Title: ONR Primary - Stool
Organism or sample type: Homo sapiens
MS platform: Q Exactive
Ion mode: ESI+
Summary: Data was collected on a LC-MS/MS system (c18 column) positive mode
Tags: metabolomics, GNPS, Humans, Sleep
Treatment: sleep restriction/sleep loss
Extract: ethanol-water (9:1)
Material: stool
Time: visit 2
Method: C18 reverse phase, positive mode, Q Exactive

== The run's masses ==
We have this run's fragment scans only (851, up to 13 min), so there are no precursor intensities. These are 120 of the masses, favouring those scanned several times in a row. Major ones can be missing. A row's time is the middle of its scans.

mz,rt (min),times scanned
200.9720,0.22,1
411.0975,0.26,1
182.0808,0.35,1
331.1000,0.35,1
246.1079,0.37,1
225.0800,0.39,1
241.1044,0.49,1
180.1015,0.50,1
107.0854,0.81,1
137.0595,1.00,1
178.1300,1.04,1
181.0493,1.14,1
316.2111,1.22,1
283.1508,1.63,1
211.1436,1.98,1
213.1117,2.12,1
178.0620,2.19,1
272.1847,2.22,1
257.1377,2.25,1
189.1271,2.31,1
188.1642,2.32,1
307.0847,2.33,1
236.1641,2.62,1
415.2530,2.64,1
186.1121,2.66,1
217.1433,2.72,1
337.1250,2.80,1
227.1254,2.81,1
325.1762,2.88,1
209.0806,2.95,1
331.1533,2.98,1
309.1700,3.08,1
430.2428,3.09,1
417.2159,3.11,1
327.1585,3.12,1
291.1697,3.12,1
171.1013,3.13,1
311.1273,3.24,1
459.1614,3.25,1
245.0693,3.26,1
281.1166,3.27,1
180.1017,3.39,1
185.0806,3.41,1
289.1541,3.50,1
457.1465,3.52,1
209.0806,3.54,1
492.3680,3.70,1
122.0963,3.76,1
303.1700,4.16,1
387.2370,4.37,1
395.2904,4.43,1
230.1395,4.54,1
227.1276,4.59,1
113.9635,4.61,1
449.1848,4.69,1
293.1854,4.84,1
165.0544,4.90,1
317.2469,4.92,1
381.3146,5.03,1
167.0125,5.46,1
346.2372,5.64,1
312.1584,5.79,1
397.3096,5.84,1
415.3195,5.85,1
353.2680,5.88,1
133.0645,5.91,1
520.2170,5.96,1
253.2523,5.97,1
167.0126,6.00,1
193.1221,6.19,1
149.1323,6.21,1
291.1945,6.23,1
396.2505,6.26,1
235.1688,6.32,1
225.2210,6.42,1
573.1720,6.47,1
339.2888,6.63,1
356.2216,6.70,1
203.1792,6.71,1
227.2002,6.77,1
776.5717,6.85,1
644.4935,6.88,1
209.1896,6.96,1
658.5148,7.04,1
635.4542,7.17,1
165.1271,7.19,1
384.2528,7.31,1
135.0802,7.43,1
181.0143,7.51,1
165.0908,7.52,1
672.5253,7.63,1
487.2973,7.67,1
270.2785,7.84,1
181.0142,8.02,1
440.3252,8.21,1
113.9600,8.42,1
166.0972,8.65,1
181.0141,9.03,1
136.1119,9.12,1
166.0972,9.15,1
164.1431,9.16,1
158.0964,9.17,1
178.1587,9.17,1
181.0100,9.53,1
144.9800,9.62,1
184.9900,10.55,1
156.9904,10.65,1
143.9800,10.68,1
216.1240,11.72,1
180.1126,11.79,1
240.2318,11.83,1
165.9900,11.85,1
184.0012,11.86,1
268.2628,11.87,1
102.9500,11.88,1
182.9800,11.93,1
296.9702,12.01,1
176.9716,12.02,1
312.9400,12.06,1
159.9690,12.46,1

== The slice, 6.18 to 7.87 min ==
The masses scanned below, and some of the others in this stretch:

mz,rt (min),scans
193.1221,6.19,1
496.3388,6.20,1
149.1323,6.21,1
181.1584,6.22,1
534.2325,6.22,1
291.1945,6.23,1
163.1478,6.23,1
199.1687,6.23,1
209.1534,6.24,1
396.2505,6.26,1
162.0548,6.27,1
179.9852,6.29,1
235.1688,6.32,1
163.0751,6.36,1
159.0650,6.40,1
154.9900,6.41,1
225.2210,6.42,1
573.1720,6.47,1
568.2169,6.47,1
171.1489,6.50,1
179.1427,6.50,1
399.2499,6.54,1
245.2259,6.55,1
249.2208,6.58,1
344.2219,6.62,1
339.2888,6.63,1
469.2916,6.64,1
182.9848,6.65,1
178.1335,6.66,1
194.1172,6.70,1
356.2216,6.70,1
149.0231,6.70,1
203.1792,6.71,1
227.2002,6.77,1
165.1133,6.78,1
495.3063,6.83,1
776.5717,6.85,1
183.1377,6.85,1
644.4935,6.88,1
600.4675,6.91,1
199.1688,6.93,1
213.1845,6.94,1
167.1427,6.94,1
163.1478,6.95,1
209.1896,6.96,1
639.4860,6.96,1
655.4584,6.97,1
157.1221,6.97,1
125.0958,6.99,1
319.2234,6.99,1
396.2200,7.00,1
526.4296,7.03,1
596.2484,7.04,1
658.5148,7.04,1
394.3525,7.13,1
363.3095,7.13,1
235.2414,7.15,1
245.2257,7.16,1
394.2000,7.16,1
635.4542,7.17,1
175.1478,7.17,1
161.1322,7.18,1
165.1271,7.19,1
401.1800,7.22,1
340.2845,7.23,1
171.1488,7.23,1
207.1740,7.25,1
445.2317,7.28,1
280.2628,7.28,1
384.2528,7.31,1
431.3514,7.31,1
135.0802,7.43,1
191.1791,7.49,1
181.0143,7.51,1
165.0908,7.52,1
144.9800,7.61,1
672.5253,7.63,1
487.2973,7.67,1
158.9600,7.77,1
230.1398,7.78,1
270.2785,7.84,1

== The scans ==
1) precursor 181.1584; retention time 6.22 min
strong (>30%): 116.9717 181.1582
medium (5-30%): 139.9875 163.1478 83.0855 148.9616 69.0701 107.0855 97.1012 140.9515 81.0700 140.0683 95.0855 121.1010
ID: Ion formula C12H21O+; adduct and structure open. Some main peaks are unassigned, so the spectrum may be mixed.

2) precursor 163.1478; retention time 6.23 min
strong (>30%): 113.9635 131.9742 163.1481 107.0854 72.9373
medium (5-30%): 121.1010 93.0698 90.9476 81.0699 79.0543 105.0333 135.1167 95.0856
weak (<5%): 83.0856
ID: Ion formula C12H19+; adduct and structure open. This scan alone may not settle the call. Some main peaks are unassigned, so the spectrum may be mixed.

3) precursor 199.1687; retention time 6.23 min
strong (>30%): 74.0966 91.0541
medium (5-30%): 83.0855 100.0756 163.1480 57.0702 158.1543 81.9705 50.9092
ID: Ion C12H23O2+, likely [M+H]+ of C12H22O2; structure open. Some main peaks are unassigned, so the spectrum may be mixed.

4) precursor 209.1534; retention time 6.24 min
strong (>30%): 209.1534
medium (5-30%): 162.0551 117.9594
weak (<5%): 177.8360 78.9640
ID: Tentative composition C13H21O2+.

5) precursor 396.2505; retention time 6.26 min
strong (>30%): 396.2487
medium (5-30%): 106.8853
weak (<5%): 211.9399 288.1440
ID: Ion formula C23H35NNaO3+; adduct and structure open. Another ion of the same compound would help confirm this.

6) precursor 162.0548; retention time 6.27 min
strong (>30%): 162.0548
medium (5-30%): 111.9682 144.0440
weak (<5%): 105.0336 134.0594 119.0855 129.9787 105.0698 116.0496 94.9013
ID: Ion C9H8NO2+, likely [M+H]+ of C9H7NO2; structure open.

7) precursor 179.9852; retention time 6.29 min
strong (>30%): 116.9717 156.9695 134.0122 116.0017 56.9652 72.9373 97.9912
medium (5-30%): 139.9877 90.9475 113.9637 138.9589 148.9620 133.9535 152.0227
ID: Reads as inorganic or metal-containing ion. Confidence 0.80.

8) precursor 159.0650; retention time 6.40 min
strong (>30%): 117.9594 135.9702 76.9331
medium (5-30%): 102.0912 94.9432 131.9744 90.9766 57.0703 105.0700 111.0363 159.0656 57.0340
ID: Reads as inorganic or metal-containing ion. This scan alone may not settle the call. Confidence 0.78.

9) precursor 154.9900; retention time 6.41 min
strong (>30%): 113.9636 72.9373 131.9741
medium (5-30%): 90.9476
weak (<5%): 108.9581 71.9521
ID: Reads as inorganic or metal-containing ion. Confidence 0.80.

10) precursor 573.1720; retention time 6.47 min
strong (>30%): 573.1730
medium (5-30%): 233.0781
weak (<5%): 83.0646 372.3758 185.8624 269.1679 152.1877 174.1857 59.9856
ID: Tentative composition C30H30NaO10+. This scan alone may not settle the call.

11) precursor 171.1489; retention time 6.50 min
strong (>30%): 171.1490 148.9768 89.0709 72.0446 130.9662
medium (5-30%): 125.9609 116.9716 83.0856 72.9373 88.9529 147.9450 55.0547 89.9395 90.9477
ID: Tentative composition C9H19N2O+.

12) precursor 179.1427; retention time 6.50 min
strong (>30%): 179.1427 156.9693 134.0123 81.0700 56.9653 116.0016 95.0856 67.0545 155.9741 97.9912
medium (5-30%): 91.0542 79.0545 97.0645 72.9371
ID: Ion formula C12H19O+; adduct and structure open.

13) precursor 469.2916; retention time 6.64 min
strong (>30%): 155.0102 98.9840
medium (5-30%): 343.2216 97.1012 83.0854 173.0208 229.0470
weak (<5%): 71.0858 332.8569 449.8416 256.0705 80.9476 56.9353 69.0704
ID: A weak lead: LPG O-16:1, C22H45O8P, [M+H]+. Confidence 0.68.
Annotated peaks:
- m/z 83.0854 C6H11+
- m/z 97.1012 C7H13+
- m/z 98.9840 H4O4P+
- m/z 155.0102 C3H8O5P+
- m/z 173.0208 C3H10O6P+
- m/z 229.0470 C6H14O7P+

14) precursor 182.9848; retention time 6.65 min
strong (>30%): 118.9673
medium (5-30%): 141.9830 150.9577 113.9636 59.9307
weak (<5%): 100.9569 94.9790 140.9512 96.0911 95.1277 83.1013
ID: Reads as inorganic or metal-containing ion. Confidence 0.80.

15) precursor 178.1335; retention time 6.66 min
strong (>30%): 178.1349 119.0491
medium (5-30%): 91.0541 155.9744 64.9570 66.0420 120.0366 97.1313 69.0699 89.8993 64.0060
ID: Tentative composition C10H16N3+.

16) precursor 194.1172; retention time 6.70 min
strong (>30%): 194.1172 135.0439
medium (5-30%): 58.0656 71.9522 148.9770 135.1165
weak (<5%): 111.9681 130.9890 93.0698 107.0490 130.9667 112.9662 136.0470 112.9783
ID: Ion C11H16NO2+, likely [M]+ of C11H16NO2; structure open. Confidence 0.79.
Annotated peaks:
- m/z 58.0656 C3H8N+
- m/z 135.0439 C8H7O2+
- m/z 135.1165 C10H15+
- m/z 194.1172 C11H16NO2+ (precursor)
Chance of each structure for C11H16NO2 [M]+:
- 48% (4-carboxyphenyl)methyl-trimethylazanium, C[N+](C)(C)Cc1ccc(C(=O)O)cc1
- 3% (3-carboxyphenyl)methyl-trimethylazanium, C[N+](C)(C)Cc1cccc(C(=O)O)c1
- 49% not listed

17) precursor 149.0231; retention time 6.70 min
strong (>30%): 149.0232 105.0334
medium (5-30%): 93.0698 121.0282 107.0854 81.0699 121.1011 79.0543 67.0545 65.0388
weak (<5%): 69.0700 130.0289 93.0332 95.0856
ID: Ion formula C8H5O3+; adduct and structure open.

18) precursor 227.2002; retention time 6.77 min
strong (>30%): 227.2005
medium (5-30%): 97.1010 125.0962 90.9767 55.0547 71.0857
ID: Ion formula C14H27O2+; adduct and structure open. Confidence 1.00.
Annotated peaks:
- m/z 55.0547 C4H7+
- m/z 71.0857 C5H11+
- m/z 97.1010 C7H13+
- m/z 125.0962 C8H13O+
- m/z 227.2005 C14H27O2+ (precursor)
Chance of each structure for C14H28O3 [M+H-H2O]+:
- 26% hydroxytetradecanoate, CCCCCCCCCCCC(O)CC(=O)O
- 74% not listed

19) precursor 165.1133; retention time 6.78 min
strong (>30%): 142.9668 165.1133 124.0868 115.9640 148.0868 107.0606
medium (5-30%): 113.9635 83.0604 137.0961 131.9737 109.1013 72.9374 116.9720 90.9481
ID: Tentative composition C8H13N4+.

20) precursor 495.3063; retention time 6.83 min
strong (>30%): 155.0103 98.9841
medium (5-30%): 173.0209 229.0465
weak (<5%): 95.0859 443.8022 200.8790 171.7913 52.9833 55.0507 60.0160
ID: Ion C24H48O8P+, likely [M+H]+ of C24H47O8P; structure open. Confidence 0.97.
Annotated peaks:
- m/z 95.0859 C7H11+
- m/z 98.9841 H4O4P+
- m/z 155.0103 C3H8O5P+
- m/z 173.0209 C3H10O6P+
- m/z 229.0465 C6H14O7P+

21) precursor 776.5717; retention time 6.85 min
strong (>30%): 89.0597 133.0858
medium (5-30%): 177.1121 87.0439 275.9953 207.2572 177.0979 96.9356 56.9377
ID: Tentative composition C38H82NO14+. Confidence 0.50. Class: Organooxygen compounds.
Annotated peaks:
- m/z 87.0439 C4H7O2+
- m/z 89.0597 C4H9O2+
- m/z 133.0858 C6H13O3+
- m/z 177.1121 C8H17O4+
Chance of each structure for C38H78O14 [M+NH4]+:
- 42% CCCCCCCCCCCCOCCOCCOCCOCCOCCOCCOCCOCCOCCOCCOCCOCCOCCO
- 58% not listed

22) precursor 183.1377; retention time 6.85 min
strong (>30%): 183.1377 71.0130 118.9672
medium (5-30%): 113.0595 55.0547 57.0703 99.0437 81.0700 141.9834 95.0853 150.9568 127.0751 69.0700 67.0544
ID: Tentative composition C11H19O2+. Confidence 0.68.
Annotated peaks:
- m/z 55.0547 C4H7+
- m/z 57.0703 C4H9+
- m/z 67.0544 C5H7+
- m/z 69.0700 C5H9+
- m/z 71.0130 C3H3O2+
- m/z 81.0700 C6H9+
- m/z 95.0853 C7H11+
- m/z 99.0437 C5H7O2+
- m/z 113.0595 C6H9O2+
- m/z 127.0751 C7H11O2+
- m/z 183.1377 C11H19O2+ (precursor)
Chance of each structure for C11H18O2 [M+H]+:
- 21% 2-hexyl-2,3-dihydropyran-4-one, CCCCCCC1CC(=O)C=CO1
- 9% 4-hexyl-3-hydroxycyclopent-2-en-1-one, CCCCCCC1CC(=O)C=C1O
- 7% undec-1-ene-1,3-dione, CCCCCCCCC(=O)C=C=O
- 3% 2,2-dipropyl-3H-pyran-4-one, CCCC1(CCC)CC(=O)C=CO1
- 60% not listed

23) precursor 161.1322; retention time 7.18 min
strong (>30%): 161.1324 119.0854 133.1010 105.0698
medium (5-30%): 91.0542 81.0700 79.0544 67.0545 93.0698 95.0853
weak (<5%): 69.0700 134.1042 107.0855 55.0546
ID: Ion formula C12H17+; adduct and structure open. Confidence 0.99.
Annotated peaks:
- m/z 67.0545 C5H7+
- m/z 69.0700 C5H9+
- m/z 79.0544 C6H7+
- m/z 81.0700 C6H9+
- m/z 91.0542 C7H7+
- m/z 93.0698 C7H9+
- m/z 95.0853 C7H11+
- m/z 105.0698 C8H9+
- m/z 119.0854 C9H11+
- m/z 133.1010 C10H13+
- m/z 161.1324 C12H17+ (precursor)

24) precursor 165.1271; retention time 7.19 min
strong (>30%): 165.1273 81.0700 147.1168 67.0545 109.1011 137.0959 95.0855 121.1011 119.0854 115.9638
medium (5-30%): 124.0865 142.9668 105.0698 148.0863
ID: Ion formula C11H17O+; adduct and structure open. Confidence 1.00.
Annotated peaks:
- m/z 67.0545 C5H7+
- m/z 81.0700 C6H9+
- m/z 95.0855 C7H11+
- m/z 105.0698 C8H9+
- m/z 109.1011 C8H13+
- m/z 119.0854 C9H11+
- m/z 121.1011 C9H13+
- m/z 137.0959 C9H13O+
- m/z 147.1168 C11H15+
- m/z 165.1273 C11H17O+ (precursor)

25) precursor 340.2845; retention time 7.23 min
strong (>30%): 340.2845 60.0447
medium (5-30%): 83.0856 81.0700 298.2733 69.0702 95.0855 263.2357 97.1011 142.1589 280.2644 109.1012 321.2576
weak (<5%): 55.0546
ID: Ion formula C20H38NO3+; adduct and structure open. Confidence 1.00.
Annotated peaks:
- m/z 55.0546 C4H7+
- m/z 60.0447 C2H6NO+
- m/z 69.0702 C5H9+
- m/z 81.0700 C6H9+
- m/z 83.0856 C6H11+
- m/z 95.0855 C7H11+
- m/z 97.1011 C7H13+
- m/z 109.1012 C8H13+
- m/z 142.1589 C9H20N+
- m/z 263.2357 C18H31O+
- m/z 298.2733 C18H36NO2+
- m/z 340.2845 C20H38NO3+ (precursor)

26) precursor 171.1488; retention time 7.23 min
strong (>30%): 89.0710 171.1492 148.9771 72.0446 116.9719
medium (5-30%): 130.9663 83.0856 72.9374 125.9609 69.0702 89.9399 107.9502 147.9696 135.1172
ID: Ion C9H19N2O+, likely [M+H]+ of C9H18N2O; structure open. Confidence 0.97.
Annotated peaks:
- m/z 69.0702 C5H9+
- m/z 72.0446 C3H6NO+
- m/z 83.0856 C6H11+
- m/z 89.0710 C3H9N2O+
- m/z 171.1492 C9H19N2O+ (precursor)
Chance of each structure for C9H18N2O [M+H]+:
- 46% 3-Cyclohexyl-1,1-dimethylurea, CN(C)C(=O)NC1CCCCC1
- 54% not listed

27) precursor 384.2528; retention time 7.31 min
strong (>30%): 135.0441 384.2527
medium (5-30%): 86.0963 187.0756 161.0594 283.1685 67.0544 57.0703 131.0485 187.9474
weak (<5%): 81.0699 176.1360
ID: guineensine, C24H33NO3, [M+H]+, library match (level 2). SMILES CC(C)CNC(=O)C=CC=CCCCCCCC=Cc1ccc2c(c1)OCO2 The spectrum does not place double bonds or branches.
Annotated peaks:
- m/z 57.0703 C4H9+
- m/z 67.0544 C5H7+
- m/z 86.0963 C5H12N+
- m/z 131.0485 C9H7O+
- m/z 135.0441 C8H7O2+
- m/z 161.0594 C10H9O2+
- m/z 187.0756 C12H11O2+
- m/z 283.1685 C19H23O2+
- m/z 384.2527 C24H34NO3+ (precursor)

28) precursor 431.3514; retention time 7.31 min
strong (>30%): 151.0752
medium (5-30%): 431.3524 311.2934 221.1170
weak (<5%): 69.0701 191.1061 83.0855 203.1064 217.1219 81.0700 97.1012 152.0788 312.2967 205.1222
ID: Ion formula C28H47O3+; adduct and structure open. Confidence 1.00. Class: Prenol lipids.
Annotated peaks:
- m/z 69.0701 C5H9+
- m/z 83.0855 C6H11+
- m/z 151.0752 C9H11O2+
- m/z 191.1061 C12H15O2+
- m/z 203.1064 C13H15O2+
- m/z 217.1219 C14H17O2+
- m/z 221.1170 C13H17O3+
- m/z 311.2934 C20H39O2+
- m/z 431.3524 C28H47O3+ (precursor)

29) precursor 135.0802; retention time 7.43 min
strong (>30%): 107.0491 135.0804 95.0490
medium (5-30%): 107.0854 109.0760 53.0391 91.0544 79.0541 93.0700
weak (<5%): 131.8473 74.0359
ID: Ion formula C9H11O+; adduct and structure open. Confidence 1.00. Class: Phenol ethers.
Annotated peaks:
- m/z 53.0391 C4H5+
- m/z 79.0541 C6H7+
- m/z 91.0544 C7H7+
- m/z 93.0700 C7H9+
- m/z 95.0490 C6H7O+
- m/z 107.0491 C7H7O+
- m/z 107.0854 C8H11+
- m/z 135.0804 C9H11O+ (precursor)

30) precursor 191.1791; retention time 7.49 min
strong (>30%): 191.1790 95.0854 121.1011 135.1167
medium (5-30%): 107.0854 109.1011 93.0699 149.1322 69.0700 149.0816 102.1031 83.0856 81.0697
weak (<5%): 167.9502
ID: Ion formula C14H23+; adduct and structure open. Confidence 1.00.
Annotated peaks:
- m/z 69.0700 C5H9+
- m/z 81.0697 C6H9+
- m/z 83.0856 C6H11+
- m/z 93.0699 C7H9+
- m/z 95.0854 C7H11+
- m/z 107.0854 C8H11+
- m/z 109.1011 C8H13+
- m/z 121.1011 C9H13+
- m/z 135.1167 C10H15+
- m/z 149.1322 C11H17+
- m/z 191.1790 C14H23+ (precursor)

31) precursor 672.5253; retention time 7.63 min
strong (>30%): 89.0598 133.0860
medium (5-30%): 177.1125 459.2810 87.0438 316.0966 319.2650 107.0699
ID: Ion C34H74NO11+, likely [M+NH4]+ of C34H70O11; structure open. Confidence 0.91. Class: Organooxygen compounds.
Annotated peaks:
- m/z 87.0438 C4H7O2+
- m/z 89.0598 C4H9O2+
- m/z 107.0699 C4H11O3+
- m/z 133.0860 C6H13O3+
- m/z 177.1125 C8H17O4+
- m/z 459.2810 C20H43O11+
Chance of each structure for C34H70O11 [M+NH4]+:
- 28% CCCCCCCCCCCCCCOCCOCCOCCOCCOCCOCCOCCOCCOCCOCCO
- 5% CCCCCCCCCCCCC(C)OCCOCCOCCOCCOCCOCCOCCOCCOCCOCCO (in silico)
- 67% not listed

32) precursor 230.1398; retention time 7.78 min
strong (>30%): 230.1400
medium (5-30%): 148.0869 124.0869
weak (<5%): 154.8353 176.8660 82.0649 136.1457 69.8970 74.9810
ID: Ion formula C12H16N5+; adduct and structure open. Confidence 0.91.
Annotated peaks:
- m/z 82.0649 C5H8N+
- m/z 124.0869 C6H10N3+
- m/z 148.0869 C8H10N3+
- m/z 230.1400 C12H16N5+ (precursor)

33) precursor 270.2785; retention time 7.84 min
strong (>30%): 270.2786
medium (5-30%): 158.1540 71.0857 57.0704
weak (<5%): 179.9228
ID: Ion C17H36NO+, likely [M+H]+ of C17H35NO; structure open. Confidence 0.97.
Annotated peaks:
- m/z 57.0704 C4H9+
- m/z 71.0857 C5H11+
- m/z 158.1540 C9H20NO+
- m/z 270.2786 C17H36NO+ (precursor)
Chance of each structure for C17H35NO [M+H]+:
- 28% N,N-bis(2-ethylhexyl)formamide, CCCCC(CC)CN(C=O)CC(CC)CCCC
- 6% N,N-dioctylformamide, CCCCCCCCN(C=O)CCCCCCCC
- 4% N-octylnonanamide, CCCCCCCCNC(=O)CCCCCCCC
- 62% not listed

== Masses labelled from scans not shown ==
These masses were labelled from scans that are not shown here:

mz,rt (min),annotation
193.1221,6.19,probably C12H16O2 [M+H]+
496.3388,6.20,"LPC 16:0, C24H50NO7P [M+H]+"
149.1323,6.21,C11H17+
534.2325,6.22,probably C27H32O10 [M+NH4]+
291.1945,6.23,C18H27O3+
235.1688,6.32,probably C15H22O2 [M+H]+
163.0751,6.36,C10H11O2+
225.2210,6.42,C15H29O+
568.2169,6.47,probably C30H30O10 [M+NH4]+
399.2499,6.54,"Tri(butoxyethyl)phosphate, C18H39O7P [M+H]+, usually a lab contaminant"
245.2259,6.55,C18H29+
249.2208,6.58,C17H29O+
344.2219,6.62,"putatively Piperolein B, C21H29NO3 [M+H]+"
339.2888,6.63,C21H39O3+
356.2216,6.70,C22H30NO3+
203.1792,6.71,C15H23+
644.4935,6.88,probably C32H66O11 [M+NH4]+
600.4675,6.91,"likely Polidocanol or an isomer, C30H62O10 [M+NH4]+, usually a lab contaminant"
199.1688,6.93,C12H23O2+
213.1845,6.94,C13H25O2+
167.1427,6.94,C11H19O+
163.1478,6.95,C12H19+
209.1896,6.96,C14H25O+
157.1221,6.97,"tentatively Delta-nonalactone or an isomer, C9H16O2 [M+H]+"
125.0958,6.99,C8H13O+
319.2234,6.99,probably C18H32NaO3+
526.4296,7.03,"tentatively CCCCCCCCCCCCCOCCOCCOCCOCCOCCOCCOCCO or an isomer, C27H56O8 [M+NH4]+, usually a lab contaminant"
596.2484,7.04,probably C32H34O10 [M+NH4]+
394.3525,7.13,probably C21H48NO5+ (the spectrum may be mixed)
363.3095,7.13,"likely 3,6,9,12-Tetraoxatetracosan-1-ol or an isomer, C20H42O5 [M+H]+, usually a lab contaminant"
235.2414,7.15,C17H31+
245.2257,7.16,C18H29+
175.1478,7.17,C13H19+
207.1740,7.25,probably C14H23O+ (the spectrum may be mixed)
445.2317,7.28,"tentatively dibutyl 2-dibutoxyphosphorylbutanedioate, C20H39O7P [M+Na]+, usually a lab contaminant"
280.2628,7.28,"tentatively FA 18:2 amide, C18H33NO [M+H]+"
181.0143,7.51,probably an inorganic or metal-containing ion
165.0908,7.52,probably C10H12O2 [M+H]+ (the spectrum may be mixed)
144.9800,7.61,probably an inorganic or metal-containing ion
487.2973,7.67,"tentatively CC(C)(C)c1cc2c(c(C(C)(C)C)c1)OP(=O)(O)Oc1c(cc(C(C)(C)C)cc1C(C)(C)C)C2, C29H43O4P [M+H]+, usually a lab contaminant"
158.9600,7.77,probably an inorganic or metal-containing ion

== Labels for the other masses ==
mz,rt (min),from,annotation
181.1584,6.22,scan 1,probably C12H21O+ (the spectrum may be mixed)
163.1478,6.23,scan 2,probably C12H19+ (the spectrum may be mixed)
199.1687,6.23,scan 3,probably C12H22O2 [M+H]+ (the spectrum may be mixed)
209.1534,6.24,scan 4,tentatively C13H21O2+
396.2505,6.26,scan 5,probably C23H35NNaO3+
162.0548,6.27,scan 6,probably C9H7NO2 [M+H]+
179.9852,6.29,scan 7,probably an inorganic or metal-containing ion
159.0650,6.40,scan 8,probably an inorganic or metal-containing ion
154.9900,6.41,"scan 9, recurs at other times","probably an inorganic or metal-containing ion (perhaps background, or a peak's tail)"
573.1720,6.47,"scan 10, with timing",probably [M+Na]+ of the molecule that gives 568.2169 (C30H30O10)
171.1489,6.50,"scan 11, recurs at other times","tentatively C9H19N2O+ (perhaps background, or a peak's tail)"
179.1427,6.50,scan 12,probably C12H19O+
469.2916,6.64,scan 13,"tentatively LPG O-16:1, C22H45O8P [M+H]+"
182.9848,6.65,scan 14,probably an inorganic or metal-containing ion
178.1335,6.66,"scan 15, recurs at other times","tentatively C10H16N3+ (perhaps background, or a peak's tail)"
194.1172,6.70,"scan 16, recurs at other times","probably C11H16NO2 [M]+ (perhaps background, or a peak's tail)"
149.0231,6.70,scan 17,probably C8H5O3+
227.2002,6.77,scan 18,C14H27O2+
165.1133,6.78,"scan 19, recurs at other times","tentatively C8H13N4+ (perhaps background, or a peak's tail)"
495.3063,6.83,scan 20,probably C24H47O8P [M+H]+
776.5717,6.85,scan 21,tentatively C38H82NO14+
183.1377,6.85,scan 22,tentatively C11H19O2+
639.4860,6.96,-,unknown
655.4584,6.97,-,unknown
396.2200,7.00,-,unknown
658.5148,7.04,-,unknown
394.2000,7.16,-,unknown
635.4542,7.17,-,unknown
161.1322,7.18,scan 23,C12H17+
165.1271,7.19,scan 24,C11H17O+
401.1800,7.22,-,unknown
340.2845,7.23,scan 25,C20H38NO3+
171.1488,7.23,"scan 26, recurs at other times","probably C9H18N2O [M+H]+ (perhaps background, or a peak's tail)"
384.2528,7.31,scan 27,"putatively guineensine or an isomer, C24H33NO3 [M+H]+"
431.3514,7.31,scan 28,C28H47O3+
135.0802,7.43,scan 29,C9H11O+
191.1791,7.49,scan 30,C14H23+
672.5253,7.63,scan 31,probably C34H70O11 [M+NH4]+
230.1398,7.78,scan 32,C12H16N5+
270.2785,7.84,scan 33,probably C17H35NO [M+H]+

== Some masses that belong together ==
- At 6.47 min, 2 masses probably come from one molecule, C30H30O10: 568.2169 [M+NH4]+ and 573.1720 [M+Na]+.